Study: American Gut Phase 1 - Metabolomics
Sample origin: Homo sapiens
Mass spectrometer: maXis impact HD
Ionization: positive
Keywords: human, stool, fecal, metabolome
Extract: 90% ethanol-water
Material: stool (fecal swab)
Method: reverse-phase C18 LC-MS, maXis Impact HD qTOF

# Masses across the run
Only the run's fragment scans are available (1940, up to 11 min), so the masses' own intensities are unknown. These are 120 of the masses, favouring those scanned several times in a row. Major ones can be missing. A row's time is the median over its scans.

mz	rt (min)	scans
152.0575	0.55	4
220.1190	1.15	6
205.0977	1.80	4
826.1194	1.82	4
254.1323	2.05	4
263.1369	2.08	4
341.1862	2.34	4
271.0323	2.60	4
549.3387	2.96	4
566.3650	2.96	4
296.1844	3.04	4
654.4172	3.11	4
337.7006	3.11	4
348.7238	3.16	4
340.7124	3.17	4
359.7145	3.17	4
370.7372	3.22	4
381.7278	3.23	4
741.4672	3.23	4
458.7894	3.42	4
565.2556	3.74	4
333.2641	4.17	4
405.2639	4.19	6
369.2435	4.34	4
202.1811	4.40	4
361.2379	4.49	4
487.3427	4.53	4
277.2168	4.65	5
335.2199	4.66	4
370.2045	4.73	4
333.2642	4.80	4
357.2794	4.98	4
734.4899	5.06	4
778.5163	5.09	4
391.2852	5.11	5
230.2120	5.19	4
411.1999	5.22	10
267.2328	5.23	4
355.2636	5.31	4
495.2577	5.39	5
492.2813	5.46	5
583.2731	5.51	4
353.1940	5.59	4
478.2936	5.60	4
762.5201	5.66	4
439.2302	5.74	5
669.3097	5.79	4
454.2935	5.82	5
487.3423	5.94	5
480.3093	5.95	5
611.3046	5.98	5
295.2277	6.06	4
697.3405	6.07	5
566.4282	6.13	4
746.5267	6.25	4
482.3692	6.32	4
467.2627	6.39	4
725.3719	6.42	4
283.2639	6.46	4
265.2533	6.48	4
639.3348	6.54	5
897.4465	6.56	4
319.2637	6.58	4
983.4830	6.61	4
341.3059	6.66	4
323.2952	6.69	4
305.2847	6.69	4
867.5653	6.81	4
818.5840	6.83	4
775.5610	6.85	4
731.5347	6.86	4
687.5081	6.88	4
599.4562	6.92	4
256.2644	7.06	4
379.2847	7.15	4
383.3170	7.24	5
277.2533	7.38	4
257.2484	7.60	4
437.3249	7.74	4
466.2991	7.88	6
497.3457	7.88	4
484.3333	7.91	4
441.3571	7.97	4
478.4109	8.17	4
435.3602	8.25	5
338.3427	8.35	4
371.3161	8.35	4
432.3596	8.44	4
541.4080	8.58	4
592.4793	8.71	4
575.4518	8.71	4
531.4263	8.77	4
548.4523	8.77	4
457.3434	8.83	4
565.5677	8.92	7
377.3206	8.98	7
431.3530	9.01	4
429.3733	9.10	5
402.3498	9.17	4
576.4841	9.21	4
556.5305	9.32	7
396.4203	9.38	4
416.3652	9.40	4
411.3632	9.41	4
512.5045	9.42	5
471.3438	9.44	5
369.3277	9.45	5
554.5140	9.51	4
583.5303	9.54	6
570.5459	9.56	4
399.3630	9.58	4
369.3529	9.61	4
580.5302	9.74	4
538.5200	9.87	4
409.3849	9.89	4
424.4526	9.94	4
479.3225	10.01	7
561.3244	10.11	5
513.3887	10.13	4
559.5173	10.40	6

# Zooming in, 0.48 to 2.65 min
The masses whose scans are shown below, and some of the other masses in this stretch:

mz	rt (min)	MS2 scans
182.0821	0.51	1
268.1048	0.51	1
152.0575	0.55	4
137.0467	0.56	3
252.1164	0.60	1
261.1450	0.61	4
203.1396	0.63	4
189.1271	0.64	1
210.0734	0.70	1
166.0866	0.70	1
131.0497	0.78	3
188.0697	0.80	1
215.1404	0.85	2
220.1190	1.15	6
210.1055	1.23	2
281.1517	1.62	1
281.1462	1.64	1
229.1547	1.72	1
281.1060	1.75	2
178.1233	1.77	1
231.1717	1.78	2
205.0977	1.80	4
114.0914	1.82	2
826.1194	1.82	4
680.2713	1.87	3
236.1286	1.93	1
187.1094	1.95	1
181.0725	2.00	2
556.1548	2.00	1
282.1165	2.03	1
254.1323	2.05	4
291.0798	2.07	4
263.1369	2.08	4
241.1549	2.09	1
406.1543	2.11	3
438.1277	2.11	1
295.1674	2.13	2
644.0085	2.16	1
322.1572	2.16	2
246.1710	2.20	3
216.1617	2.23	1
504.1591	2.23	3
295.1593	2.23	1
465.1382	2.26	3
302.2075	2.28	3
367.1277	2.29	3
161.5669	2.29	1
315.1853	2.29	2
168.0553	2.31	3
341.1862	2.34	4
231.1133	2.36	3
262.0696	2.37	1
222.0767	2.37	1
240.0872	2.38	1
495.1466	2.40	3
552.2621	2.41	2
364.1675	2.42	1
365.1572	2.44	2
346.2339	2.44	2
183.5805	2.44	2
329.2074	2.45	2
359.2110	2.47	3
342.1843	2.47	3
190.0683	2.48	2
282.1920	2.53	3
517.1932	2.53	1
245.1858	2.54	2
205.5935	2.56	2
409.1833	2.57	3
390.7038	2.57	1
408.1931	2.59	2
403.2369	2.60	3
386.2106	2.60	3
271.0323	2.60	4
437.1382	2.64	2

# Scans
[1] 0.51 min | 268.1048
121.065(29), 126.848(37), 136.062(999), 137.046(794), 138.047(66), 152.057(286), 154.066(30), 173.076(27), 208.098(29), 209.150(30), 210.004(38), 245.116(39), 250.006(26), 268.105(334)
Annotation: [M+H]+ of C10H13N5O4; best candidate, uncertain: Adenosine, Nc1ncnc2c1ncn2C1OC(CO)C(O)C1O. (p = 0.63). Class: Purine nucleosides.
Fragment ions: 268.105 precursor | 152.057 C5H6N5O+ | 137.046 C5H5N4O+ | 136.062 C5H6N5+
Chance of each structure for C10H13N5O4 [M+H]+: Adenosine, Nc1ncnc2c1ncn2C1OC(CO)C(O)C1O, p=0.63 | 2'-Deoxyguanosine, N=c1nc(O)c2ncn(C3CC(O)C(CO)O3)c2[nH]1, p=0.03 | something else, p=0.34

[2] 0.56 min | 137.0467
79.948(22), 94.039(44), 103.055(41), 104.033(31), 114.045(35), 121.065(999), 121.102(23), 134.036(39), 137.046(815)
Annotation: Tentative composition C5H5N4O+. A better scan would help confirm this. Some main peaks are unassigned, so the spectrum may be mixed.

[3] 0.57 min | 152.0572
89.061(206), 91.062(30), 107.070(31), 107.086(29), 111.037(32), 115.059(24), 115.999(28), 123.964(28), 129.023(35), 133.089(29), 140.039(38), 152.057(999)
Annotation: The ion is C5H6N5O+. A better scan would help confirm this.

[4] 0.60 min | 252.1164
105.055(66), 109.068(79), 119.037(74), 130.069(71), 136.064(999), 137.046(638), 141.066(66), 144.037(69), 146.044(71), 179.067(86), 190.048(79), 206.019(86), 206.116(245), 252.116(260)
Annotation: No formula scored well. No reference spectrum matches.

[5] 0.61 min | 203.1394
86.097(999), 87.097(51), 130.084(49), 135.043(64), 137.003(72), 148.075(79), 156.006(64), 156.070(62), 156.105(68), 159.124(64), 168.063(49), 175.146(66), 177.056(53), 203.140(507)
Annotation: Tentative composition C9H19N2O3+. (p = 0.82). Class: Carboxylic acids and derivatives.
Fragment ions: 203.140 precursor | 86.097 C5H12N+
Chance of each structure for C9H18N2O3 [M+H]+: Leu-ala, CC(C)CC(N)C(=O)NC(C)C(=O)O, p=0.11 | Ala-Ile, CCC(C)C(NC(=O)C(C)N)C(=O)O, p=0.06 | Ala-Leu, CC(C)CC(NC(=O)C(C)N)C(=O)O, p=0.05 | something else, p=0.78

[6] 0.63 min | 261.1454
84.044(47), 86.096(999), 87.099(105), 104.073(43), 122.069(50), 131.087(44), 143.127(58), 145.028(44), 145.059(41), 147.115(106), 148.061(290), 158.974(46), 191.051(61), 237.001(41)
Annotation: Fragments with one fitting formula: 86.096 C5H12N+. Candidate ion formulas, none certain: C11H21N2O5+, score 0.13. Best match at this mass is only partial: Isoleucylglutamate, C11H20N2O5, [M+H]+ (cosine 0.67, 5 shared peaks).

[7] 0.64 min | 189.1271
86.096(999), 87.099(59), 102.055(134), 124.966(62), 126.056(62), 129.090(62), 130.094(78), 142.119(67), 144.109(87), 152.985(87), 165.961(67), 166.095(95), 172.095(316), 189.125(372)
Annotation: No formula scored well. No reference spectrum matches.

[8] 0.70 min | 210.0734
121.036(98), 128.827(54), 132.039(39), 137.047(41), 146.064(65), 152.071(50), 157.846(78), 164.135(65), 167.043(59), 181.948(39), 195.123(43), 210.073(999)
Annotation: Tentative composition C8H13NNaO4+. This ion alone may not settle the call.

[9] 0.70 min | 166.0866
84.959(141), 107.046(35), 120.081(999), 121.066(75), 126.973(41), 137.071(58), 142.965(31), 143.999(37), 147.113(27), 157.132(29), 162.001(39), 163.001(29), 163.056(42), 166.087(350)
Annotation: [M+H]+ of C9H11NO2, probably Phenylalanine, NC(Cc1ccccc1)C(=O)O. A better scan would help confirm this. (p = 0.78).
Fragment ions: 166.087 precursor | 121.066 C8H9O+ | 120.081 C8H10N+ phenylalanine immonium
Chance of each structure for C9H11NO2 [M+H]+: Phenylalanine, NC(Cc1ccccc1)C(=O)O, p=0.78 | something else, p=0.22

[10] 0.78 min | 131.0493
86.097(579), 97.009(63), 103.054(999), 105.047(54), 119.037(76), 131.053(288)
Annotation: Mass differences fit CO to 103.054. Fragments with one fitting formula: 103.054 C8H7+. No formula scored well. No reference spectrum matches.

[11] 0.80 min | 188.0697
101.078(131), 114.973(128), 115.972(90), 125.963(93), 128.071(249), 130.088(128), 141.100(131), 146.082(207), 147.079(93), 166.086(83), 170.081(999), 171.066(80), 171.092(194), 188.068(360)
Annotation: No formula scored well. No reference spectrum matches.

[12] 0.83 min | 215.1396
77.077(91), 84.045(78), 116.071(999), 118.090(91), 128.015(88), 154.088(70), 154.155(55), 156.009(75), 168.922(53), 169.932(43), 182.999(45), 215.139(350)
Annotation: Ion C10H19N2O3+, likely [M+H]+ of C10H18N2O3; structure open. (p = 0.71).
Fragment ions: 215.139 precursor | 154.088 C8H12NO2+ | 116.071 C5H10NO2+ | 84.045 C4H6NO+
Chance of each structure for C10H18N2O3 [M+H]+: Valylproline, CC(C)C(N)C(=O)N1CCCC1C(=O)O, p=0.12 | something else, p=0.88

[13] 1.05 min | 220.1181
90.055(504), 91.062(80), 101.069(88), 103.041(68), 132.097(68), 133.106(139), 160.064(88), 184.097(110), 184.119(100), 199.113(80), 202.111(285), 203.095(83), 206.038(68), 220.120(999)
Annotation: [M+H]+ of C9H17NO5; best candidate, uncertain: pantothenic acid, CC(C)(CO)C(O)C(=O)NCCC(=O)O.

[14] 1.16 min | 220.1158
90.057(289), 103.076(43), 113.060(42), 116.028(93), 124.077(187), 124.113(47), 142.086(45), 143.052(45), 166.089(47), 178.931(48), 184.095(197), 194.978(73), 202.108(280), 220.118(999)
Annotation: Mass differences fit 2 H2O to 184.095. No formula scored well. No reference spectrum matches.

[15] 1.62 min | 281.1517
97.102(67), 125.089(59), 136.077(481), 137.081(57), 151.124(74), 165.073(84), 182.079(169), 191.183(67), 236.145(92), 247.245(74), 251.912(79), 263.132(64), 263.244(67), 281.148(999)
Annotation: Fragments with one fitting formula: 151.124 C9H15N2+, 97.102 C7H13+. No formula scored well. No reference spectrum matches.

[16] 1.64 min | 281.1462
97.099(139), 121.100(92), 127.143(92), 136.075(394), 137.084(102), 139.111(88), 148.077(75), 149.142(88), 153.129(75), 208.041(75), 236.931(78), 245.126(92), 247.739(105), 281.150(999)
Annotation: Mass differences fit 2 H2O to 245.126. No formula scored well. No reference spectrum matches.

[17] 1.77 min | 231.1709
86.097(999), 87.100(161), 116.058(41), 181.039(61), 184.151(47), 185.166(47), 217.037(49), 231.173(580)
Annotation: Candidate ion formulas, none certain: C11H23N2O3+, score 0.65. If right, neutral C11H22N2O3, [M+H]+. Under C11H23N2O3+: fragments: 185.166 C10H21N2O+, 86.097 C5H12N+. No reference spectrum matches.

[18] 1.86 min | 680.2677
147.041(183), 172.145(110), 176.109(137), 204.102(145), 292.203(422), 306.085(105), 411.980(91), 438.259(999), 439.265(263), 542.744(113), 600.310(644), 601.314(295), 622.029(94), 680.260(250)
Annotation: Mass differences fit SO3 to 600.310. Fragments with one fitting formula: 172.145 C8H18N3O+. No formula scored well. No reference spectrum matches.

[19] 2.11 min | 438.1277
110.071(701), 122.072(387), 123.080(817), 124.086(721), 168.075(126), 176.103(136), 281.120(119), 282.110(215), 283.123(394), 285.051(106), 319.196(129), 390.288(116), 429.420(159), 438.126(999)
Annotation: Fragments with one fitting formula: 110.071 C5H8N3+. Candidate ion formulas, none certain: C20H21N3NaO7+, score 0.14. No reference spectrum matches.

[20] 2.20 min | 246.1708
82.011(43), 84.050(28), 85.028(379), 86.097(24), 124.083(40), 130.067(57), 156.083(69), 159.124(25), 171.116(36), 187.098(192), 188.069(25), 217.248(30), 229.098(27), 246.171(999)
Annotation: The ion is C12H24NO4+. (p = 0.97).
Fragment ions: 246.171 precursor | 187.098 C9H15O4+ | 86.097 C5H12N+ | 85.028 C4H5O2+

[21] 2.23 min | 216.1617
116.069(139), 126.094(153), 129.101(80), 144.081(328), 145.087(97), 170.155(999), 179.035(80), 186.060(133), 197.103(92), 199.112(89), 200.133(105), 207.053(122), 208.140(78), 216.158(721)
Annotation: Fragments with one fitting formula: 170.155 C10H20NO+, 144.081 C10H10N+. No formula scored well. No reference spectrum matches.

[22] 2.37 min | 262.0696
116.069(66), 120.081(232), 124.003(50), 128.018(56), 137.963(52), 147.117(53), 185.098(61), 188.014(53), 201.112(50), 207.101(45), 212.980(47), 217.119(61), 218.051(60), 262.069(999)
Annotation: The ion is C11H13NNaO5+. This ion alone may not settle the call.

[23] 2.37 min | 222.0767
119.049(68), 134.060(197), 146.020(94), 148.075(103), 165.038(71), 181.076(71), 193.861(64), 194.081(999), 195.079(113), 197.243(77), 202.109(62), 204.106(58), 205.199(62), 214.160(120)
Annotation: The ion is C11H12NO4+. (p = 0.98).
Fragment ions: 194.081 C10H12NO3+ | 134.060 C8H8NO+ | 119.049 C8H7O+

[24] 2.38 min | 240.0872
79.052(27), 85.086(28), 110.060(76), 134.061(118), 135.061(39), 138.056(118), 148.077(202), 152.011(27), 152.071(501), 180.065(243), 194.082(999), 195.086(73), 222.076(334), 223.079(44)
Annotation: Ion C11H14NO5+, likely [M+H]+ of C11H13NO5; structure open. (p = 0.98).
Fragment ions: 222.076 C11H12NO4+ | 194.082 C10H12NO3+ | 152.071 C8H10NO2+ | 138.056 C7H8NO2+ | 134.061 C8H8NO+ | 110.060 C6H8NO+
Chance of each structure for C11H13NO5 [M+H]+: 3-[5-acetyl-4-(carboxymethyl)-1H-pyrrol-3-yl]propanoic acid, CC(=O)c1[nH]cc(CCC(=O)O)c1CC(=O)O, p=0.19 | something else, p=0.81

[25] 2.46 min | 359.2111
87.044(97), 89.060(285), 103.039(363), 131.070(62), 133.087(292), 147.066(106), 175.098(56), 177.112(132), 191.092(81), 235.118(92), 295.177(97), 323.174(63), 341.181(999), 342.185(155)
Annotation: Reads as magnesium adduct ion (MgC17H35O4S+). (p = 0.81)

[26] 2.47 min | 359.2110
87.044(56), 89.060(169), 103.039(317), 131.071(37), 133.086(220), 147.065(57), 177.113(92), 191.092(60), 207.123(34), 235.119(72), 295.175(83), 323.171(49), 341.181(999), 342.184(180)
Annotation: Reads as magnesium adduct ion (MgC17H35O4S+). (p = 0.81)

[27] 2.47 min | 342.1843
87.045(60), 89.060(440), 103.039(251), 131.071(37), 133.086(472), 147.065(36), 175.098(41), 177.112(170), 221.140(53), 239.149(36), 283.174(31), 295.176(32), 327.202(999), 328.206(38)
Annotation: Reads as magnesium adduct ion (MgC18H28N3S+). (p = 0.64)

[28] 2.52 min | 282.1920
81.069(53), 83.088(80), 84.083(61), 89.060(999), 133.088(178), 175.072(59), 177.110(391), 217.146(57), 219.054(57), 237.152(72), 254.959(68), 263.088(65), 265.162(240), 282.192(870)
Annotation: The ion is C12H28NO6+. A better scan would help confirm this. (p = 0.93).
Fragment ions: 282.192 precursor | 133.088 C9H11N+• | 89.060 C4H9O2+

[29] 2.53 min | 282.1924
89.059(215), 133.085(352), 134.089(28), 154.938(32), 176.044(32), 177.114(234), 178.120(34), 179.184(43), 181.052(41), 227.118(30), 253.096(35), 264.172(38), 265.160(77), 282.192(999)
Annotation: The ion is C12H28NO6+. A better scan would help confirm this.

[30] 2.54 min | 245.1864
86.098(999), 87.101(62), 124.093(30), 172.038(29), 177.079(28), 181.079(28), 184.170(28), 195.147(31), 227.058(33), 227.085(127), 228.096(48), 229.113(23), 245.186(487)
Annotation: Ion C12H25N2O3+, likely [M+H]+ of C12H24N2O3; structure open. (p = 0.79). Class: Carboxylic acids and derivatives. A better scan would help confirm this.
Fragment ions: 245.186 precursor | 86.098 C5H12N+
Chance of each structure for C12H24N2O3 [M+H]+: 6-amino-2-(hexanoylamino)hexanoic acid, CCCCCC(=O)NC(CCCCN)C(=O)O, p=0.13 | 2-amino-6-(hexanoylamino)hexanoic acid, CCCCCC(=O)NCCCCC(N)C(=O)O, p=0.10 | something else, p=0.77

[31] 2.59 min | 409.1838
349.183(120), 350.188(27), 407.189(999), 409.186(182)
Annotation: Tentative composition C16H34KO9+. This ion alone may not settle the call. Some main peaks are unassigned, so the spectrum may be mixed.

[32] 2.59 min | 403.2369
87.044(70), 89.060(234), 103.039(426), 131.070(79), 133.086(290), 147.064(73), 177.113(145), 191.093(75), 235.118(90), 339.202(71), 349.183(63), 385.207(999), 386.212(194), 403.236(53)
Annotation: Reads as magnesium adduct ion (MgC14H36N4O6Na+). (p = 0.73)

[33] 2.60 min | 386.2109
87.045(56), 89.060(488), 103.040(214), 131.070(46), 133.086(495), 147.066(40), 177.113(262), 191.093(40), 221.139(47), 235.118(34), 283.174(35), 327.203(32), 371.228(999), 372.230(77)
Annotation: Reads as magnesium adduct ion (MgC13H34N2O9+). (p = 0.74)

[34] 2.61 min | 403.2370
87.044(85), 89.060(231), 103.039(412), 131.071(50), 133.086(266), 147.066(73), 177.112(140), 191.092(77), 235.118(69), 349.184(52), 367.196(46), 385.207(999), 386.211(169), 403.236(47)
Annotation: Reads as magnesium adduct ion (MgC14H36N4O6Na+). (p = 0.73)

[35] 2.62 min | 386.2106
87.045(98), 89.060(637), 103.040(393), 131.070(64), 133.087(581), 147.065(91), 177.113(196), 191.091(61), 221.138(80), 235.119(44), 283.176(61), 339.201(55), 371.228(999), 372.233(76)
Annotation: Reads as magnesium adduct ion (MgC13H34N2O9+). (p = 0.74)

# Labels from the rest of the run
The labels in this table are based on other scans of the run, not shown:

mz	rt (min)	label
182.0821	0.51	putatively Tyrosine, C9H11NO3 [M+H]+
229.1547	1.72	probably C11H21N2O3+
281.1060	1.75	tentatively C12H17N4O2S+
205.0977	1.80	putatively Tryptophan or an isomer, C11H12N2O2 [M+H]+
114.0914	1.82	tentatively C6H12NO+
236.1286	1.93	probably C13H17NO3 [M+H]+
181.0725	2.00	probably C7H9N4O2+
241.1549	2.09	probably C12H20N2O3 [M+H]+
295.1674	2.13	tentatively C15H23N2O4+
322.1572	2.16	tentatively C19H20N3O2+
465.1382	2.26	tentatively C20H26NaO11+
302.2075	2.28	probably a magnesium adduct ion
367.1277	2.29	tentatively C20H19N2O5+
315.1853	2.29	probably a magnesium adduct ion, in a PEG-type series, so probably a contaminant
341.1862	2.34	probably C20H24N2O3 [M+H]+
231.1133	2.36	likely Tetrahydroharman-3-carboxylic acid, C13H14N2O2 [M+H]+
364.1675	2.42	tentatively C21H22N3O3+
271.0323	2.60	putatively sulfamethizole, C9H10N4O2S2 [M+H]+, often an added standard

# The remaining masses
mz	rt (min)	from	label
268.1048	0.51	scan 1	tentatively Adenosine, C10H13N5O4 [M+H]+
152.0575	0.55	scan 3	probably C5H6N5O+
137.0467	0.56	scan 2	tentatively C5H5N4O+ (the spectrum may be mixed)
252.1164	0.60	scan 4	no label
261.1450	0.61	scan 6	no label
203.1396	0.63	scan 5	tentatively C9H19N2O3+
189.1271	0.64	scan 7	no label
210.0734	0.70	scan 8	tentatively C8H13NNaO4+
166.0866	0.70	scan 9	likely Phenylalanine, C9H11NO2 [M+H]+
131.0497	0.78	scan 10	no label
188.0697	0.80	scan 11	no label
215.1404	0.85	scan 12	probably C10H18N2O3 [M+H]+
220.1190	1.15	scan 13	tentatively pantothenic acid, C9H17NO5 [M+H]+
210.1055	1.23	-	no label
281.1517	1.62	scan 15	no label
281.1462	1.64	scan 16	no label
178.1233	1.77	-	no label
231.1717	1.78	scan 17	no label
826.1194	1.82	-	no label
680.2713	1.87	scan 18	no label
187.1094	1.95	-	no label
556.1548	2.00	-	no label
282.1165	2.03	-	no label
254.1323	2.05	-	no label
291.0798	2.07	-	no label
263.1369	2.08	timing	probably [M+Na]+ of the molecule that gives 241.1549 (C12H20N2O3)
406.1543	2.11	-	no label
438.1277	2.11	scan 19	no label
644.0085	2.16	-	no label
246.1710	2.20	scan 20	C12H24NO4+
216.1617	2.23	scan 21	no label
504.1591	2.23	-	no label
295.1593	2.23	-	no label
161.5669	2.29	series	probably a PEG-type polymer or detergent, one of a series 44.026 Da apart in neutral mass
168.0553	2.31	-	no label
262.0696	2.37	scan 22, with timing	probably [M+Na]+ of the molecule that gives 240.0872 (C11H13NO5)
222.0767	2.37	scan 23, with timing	probably [M+H-H2O]+ of the molecule that gives 240.0872 (C11H13NO5)
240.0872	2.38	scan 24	probably C11H13NO5 [M+H]+
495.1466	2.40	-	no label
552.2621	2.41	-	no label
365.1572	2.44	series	probably a PEG-type polymer or detergent, one of a series 44.026 Da apart in neutral mass
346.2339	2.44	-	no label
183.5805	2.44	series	probably a PEG-type polymer or detergent, one of a series 44.026 Da apart in neutral mass
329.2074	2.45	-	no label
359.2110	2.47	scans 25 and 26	probably a magnesium adduct ion, in a PEG-type series, so probably a contaminant
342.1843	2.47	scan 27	probably a magnesium adduct ion, in a PEG-type series, so probably a contaminant
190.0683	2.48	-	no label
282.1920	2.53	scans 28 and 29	probably C12H28NO6+
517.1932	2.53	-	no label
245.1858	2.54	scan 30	probably C12H24N2O3 [M+H]+
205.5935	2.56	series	probably a PEG-type polymer or detergent, one of a series 44.026 Da apart in neutral mass
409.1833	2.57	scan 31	tentatively C16H34KO9+ (the spectrum may be mixed), in a PEG-type series, so probably a contaminant
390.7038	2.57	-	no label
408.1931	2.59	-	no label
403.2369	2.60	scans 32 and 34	probably a magnesium adduct ion, in a PEG-type series, so probably a contaminant
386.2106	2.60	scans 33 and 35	probably a magnesium adduct ion, in a PEG-type series, so probably a contaminant
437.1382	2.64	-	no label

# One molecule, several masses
- At 2.09 min, 2 masses probably come from one molecule, C12H20N2O3: 241.1549 [M+H]+ and 263.1369 [M+Na]+.
- At 2.38 min, 3 masses probably come from one molecule, C11H13NO5: 240.0872 [M+H]+, 262.0696 [M+Na]+ and 222.0767 [M+H-H2O]+.